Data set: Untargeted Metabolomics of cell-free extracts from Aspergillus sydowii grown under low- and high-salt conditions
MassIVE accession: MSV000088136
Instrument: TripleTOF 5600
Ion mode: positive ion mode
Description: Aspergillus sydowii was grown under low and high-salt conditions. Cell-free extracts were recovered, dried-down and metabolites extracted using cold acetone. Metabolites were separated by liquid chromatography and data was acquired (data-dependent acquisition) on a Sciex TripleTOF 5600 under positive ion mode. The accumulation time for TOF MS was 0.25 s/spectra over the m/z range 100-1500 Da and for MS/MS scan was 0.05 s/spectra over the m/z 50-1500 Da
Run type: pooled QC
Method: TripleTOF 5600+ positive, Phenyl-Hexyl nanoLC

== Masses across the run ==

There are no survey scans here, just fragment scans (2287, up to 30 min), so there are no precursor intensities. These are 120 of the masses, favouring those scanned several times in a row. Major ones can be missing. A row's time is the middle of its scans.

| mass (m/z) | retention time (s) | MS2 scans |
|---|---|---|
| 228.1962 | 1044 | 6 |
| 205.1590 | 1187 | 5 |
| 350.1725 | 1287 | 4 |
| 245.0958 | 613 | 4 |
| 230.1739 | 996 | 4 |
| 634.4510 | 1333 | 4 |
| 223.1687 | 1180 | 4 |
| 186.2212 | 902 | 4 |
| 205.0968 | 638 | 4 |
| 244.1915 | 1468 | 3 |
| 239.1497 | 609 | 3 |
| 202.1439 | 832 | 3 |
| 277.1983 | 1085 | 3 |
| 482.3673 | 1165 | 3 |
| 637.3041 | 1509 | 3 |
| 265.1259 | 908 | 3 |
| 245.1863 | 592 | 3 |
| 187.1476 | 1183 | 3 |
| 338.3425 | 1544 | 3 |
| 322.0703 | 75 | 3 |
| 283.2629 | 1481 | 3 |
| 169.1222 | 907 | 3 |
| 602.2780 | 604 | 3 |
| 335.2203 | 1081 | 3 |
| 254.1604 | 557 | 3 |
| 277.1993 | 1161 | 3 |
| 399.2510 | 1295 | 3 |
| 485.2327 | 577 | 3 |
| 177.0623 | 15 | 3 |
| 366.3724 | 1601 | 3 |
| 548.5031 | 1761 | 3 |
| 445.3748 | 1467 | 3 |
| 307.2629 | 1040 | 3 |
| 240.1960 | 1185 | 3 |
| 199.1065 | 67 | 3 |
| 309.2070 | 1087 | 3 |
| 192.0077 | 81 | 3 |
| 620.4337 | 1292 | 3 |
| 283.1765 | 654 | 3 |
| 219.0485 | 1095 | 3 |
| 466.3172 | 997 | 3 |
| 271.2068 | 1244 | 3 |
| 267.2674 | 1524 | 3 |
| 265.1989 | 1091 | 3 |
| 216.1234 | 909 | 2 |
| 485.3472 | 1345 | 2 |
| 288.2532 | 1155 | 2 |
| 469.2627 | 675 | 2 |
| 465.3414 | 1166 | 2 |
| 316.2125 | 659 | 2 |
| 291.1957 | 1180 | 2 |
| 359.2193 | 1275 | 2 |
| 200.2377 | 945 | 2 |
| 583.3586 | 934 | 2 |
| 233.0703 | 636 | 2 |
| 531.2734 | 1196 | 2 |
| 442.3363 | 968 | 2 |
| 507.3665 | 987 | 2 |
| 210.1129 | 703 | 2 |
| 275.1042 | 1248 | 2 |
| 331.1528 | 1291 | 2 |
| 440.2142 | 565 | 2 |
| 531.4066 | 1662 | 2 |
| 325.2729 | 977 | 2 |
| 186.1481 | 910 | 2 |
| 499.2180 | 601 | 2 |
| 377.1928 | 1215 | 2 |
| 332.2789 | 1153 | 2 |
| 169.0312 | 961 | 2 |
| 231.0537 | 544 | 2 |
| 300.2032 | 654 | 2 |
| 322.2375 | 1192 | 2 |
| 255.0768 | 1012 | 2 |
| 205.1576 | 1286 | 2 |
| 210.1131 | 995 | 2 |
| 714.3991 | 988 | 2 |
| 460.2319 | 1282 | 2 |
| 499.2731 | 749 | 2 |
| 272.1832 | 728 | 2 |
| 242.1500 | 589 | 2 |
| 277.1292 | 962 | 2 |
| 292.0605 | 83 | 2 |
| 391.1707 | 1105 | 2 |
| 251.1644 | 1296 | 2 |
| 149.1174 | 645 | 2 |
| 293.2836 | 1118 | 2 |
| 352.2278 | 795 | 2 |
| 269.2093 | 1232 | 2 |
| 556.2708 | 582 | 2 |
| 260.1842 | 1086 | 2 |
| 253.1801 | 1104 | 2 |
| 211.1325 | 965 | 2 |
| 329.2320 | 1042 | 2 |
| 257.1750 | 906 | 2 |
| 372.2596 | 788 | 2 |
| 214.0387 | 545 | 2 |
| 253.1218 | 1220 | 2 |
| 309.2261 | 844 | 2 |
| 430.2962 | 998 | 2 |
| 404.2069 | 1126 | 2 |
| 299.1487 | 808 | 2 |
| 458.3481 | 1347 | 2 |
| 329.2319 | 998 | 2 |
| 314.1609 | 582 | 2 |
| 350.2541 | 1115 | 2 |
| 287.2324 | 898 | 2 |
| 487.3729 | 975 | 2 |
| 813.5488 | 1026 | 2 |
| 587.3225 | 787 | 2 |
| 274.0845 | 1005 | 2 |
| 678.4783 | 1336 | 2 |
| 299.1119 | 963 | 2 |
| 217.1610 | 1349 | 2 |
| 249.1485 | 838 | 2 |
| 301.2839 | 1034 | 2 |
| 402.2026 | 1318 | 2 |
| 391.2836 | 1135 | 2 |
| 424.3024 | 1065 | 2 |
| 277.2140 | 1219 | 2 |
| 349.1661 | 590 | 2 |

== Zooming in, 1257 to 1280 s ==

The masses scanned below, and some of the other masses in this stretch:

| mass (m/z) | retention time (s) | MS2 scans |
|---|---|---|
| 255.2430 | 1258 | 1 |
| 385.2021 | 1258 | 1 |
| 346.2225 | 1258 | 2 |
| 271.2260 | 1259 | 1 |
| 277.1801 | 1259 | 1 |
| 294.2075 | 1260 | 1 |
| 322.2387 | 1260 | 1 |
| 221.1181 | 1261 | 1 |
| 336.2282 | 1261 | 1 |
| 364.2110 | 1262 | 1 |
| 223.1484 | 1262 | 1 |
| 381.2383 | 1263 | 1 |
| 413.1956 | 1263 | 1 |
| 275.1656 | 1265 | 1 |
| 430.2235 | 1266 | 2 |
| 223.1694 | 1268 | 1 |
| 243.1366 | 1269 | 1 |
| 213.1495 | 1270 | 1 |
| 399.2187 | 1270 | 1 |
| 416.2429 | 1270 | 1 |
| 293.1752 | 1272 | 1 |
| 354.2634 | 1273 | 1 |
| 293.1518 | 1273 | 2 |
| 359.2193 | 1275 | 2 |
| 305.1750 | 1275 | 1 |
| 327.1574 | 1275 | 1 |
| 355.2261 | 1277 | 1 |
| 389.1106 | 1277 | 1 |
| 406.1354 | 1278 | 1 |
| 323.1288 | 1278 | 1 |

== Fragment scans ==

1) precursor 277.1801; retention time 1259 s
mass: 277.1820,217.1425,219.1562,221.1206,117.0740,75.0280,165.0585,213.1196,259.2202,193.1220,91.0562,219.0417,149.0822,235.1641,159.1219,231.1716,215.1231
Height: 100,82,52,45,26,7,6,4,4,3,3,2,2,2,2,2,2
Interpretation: The ion is C17H25O3+. This ion alone may not settle the call. Much of the strong signal is not assigned to this ion.

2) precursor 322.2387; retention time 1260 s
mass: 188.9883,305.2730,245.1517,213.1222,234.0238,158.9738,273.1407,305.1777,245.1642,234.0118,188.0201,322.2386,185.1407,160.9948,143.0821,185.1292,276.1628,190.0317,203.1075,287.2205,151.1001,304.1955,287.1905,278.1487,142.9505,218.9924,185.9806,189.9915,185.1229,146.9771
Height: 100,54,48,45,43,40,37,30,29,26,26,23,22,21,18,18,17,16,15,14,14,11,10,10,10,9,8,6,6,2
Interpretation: Best ion formula, uncertain: C19H32NO3+. A better scan would help confirm this. Much of the strong signal is not assigned to this ion.

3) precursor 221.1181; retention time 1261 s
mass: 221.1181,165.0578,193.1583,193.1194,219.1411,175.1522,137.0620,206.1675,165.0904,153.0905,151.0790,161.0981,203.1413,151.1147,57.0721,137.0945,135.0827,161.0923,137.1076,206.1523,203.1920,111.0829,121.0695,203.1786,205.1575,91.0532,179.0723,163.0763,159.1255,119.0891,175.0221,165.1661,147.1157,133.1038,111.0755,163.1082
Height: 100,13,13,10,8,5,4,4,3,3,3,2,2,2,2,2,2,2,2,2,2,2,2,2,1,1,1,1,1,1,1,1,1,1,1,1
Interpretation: The ion is C13H17O3+. A better scan would help confirm this.

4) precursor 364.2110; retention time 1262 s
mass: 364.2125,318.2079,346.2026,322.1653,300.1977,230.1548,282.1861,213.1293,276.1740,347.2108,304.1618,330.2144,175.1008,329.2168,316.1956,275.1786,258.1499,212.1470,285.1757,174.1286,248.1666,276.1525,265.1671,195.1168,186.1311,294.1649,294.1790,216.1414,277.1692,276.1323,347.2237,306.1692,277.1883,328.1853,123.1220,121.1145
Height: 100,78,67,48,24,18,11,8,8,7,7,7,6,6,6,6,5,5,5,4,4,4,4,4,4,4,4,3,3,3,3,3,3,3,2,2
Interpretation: The ion is C20H30NO5+.
Peaks:
- 174.1286 C12H16N+
- 195.1168 C15H15+
- 213.1293 C15H17O+
- 230.1548 C15H20NO+
- 248.1666 C15H22NO2+
- 258.1499 C16H20NO2+
- 282.1861 C19H24NO+
- 300.1977 C19H26NO2+ (CH2O2 + H2O lost)
- 318.2079 C19H28NO3+ (CH2O2 lost)
- 322.1653 C17H24NO5+ (C3H6 lost)
- 346.2026 C20H28NO4+ (H2O lost)
- 364.2125 C20H30NO5+ precursor

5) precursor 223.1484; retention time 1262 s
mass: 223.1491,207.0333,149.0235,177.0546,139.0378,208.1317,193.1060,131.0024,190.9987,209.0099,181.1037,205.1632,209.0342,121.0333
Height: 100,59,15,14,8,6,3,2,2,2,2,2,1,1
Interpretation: Likely siloxane background ion.

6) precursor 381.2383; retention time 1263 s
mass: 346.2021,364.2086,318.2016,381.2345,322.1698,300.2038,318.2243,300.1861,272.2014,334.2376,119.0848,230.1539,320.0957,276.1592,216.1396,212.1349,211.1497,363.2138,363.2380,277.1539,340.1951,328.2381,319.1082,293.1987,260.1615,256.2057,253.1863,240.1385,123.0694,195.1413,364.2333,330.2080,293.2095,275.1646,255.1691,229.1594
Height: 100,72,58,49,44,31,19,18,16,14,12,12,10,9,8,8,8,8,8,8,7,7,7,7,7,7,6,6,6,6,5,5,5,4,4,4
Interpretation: Best ion formula, uncertain: C20H33N2O5+.

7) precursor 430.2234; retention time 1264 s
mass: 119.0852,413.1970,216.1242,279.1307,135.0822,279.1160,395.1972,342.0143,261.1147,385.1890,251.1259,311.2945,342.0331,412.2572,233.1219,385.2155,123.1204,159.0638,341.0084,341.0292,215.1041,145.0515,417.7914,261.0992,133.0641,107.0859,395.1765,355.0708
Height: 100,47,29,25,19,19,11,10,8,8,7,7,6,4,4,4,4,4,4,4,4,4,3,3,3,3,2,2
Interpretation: The ion is C24H32NO6+. This ion alone may not settle the call.
Peaks:
- 119.0852 C9H11+
- 135.0822 C9H11O+
- 216.1242 C10H18NO4+
- 261.1147 C15H17O4+
- 413.1970 C24H29O6+ (NH3 lost)

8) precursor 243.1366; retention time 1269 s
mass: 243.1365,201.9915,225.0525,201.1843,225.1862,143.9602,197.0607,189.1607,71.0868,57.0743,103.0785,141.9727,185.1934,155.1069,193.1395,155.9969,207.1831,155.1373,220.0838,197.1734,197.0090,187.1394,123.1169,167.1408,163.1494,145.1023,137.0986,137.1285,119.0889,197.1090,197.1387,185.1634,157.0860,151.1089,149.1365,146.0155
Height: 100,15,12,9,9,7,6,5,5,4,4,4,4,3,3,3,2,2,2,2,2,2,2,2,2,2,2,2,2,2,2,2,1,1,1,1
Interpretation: Low-mass fragments fit 163.1494 C12H19+, 145.1023 C11H13+, 71.0868 C5H11+. Formula: undetermined. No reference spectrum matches.

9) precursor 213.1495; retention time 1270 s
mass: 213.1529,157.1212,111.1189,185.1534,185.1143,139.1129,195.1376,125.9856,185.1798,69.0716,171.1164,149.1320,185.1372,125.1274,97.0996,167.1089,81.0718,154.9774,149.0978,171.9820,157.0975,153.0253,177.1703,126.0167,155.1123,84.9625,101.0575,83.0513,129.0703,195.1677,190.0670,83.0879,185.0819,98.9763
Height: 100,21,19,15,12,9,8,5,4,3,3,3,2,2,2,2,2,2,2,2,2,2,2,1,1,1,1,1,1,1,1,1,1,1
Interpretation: Low-mass fragments fit 81.0718 C6H9+, 69.0716 C5H9+. Formula: undetermined. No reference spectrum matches.

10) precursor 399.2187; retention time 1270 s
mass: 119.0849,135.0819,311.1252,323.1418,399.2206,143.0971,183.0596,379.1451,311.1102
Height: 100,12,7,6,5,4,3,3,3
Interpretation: Best ion formula, uncertain: C24H31O5+.
Peaks:
- 119.0849 C9H11+
- 135.0819 C9H11O+
- 399.2206 C24H31O5+ precursor

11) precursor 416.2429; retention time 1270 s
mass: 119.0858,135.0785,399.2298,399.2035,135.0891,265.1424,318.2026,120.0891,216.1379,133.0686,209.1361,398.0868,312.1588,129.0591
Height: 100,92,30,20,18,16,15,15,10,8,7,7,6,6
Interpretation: Best ion formula, uncertain: C24H34NO5+. A better scan would help confirm this.

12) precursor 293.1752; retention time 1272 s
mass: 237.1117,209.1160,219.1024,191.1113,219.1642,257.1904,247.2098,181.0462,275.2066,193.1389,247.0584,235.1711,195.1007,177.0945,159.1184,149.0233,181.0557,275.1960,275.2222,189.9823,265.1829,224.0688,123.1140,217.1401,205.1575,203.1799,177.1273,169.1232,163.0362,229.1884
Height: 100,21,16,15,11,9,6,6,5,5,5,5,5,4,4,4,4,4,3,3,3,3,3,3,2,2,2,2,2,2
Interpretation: Best ion formula, uncertain: C17H25O4+. A better scan would help confirm this.
Peaks:
- 149.0233 C8H5O3+
- 159.1184 C12H15+
- 195.1007 C11H15O3+ (C6H10O lost)
- 209.1160 C12H17O3+ (C5H8O lost)
- 219.1024 C13H15O3+ (C4H10O lost)
- 235.1711 C15H23O2+ (C2H2O2 lost)
- 237.1117 C13H17O4+ (C4H8 lost)

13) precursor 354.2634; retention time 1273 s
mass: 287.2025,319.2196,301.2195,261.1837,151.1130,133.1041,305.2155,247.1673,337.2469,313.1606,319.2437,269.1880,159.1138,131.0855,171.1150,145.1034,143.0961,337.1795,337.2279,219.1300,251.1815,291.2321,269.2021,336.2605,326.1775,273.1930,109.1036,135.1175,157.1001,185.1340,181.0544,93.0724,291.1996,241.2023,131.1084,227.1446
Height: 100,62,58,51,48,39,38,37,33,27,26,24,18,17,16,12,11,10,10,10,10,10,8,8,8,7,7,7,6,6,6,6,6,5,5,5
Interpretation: Best ion formula, uncertain: C20H36NO4+. This ion alone may not settle the call.

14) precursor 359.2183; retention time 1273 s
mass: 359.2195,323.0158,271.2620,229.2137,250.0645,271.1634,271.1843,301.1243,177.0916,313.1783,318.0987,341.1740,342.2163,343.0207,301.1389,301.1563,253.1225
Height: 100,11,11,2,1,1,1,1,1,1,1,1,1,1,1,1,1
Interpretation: Best ion formula, uncertain: C20H32NaO4+. This ion alone may not settle the call.

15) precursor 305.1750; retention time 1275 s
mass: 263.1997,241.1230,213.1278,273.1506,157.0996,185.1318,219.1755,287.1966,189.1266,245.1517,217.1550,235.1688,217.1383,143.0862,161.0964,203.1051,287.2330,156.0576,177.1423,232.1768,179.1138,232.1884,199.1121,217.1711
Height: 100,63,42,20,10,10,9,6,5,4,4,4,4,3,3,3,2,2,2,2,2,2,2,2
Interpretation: Best ion formula, uncertain: C18H25O4+. A better scan would help confirm this.
Peaks:
- 185.1318 C14H17+
- 189.1266 C13H17O+
- 213.1278 C15H17O+ (C3H8O3 lost)
- 219.1755 C15H23O+ (C3H2O3 lost)
- 241.1230 C16H17O2+
- 273.1506 C17H21O3+ (CH4O lost)

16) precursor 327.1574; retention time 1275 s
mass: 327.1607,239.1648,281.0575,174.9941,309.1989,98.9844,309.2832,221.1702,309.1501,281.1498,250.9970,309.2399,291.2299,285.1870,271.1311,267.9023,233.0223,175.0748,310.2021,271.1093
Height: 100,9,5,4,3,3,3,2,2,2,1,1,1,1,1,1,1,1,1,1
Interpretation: The ion is C18H24NaO4+. This ion alone may not settle the call.

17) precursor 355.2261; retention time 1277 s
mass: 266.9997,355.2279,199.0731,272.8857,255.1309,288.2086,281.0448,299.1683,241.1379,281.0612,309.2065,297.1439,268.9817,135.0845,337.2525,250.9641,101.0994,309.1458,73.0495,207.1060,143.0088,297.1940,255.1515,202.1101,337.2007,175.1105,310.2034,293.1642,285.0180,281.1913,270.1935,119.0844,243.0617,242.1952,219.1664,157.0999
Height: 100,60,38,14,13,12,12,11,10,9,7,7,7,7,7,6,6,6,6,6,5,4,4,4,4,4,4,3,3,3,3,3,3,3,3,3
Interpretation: Likely siloxane background ion.

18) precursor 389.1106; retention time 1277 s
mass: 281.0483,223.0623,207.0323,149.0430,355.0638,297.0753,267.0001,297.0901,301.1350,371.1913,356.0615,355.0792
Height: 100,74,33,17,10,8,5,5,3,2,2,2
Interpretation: Likely siloxane background ion.

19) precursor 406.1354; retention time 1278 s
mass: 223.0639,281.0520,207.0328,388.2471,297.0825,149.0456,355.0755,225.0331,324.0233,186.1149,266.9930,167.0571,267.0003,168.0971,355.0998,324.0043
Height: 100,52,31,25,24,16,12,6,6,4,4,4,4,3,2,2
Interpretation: Likely siloxane background ion.

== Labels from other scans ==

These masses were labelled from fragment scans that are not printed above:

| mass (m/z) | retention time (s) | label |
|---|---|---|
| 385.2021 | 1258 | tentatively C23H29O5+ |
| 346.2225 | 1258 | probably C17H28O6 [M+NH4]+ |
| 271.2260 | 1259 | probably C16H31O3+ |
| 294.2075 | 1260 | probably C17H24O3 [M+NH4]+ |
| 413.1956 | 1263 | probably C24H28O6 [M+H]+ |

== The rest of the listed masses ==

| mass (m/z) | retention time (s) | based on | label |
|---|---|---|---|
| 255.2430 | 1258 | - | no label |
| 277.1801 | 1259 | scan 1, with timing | probably [M+H]+ of the molecule that gives 294.2075 (C17H24O3) |
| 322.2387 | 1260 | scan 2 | tentatively C19H32NO3+ (the spectrum may be mixed) |
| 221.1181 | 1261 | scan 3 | probably C13H17O3+ |
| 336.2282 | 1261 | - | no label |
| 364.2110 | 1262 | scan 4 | C20H30NO5+ |
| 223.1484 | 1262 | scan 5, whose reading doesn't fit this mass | no label |
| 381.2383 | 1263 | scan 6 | tentatively C20H33N2O5+ |
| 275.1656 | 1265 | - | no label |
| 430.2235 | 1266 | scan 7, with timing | probably [M+NH4]+ of the molecule that gives 413.1956 (C24H28O6) |
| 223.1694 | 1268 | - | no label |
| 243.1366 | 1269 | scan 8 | no label |
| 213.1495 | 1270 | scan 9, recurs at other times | no label (perhaps background, or a peak's tail) |
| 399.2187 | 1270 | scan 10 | tentatively C24H31O5+ |
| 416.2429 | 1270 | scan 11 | tentatively C24H34NO5+ |
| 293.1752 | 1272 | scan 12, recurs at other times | tentatively C17H25O4+ (perhaps background, or a peak's tail) |
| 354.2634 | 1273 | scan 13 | tentatively C20H36NO4+ |
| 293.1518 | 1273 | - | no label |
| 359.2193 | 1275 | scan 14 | tentatively C20H32NaO4+ |
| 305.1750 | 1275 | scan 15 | tentatively C18H25O4+ |
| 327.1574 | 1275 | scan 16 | probably C18H24NaO4+ |
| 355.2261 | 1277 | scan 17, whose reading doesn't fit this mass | no label |
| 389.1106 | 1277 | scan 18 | probably a siloxane background ion |
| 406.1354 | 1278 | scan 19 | probably a siloxane background ion |
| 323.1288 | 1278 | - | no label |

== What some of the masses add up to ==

- At 1260 s, 2 masses probably come from one molecule, C17H24O3: 294.2075 [M+NH4]+ and 277.1801 [M+H]+.
- At 1263 s, 2 masses probably come from one molecule, C24H28O6: 413.1956 [M+H]+ and 430.2235 [M+NH4]+.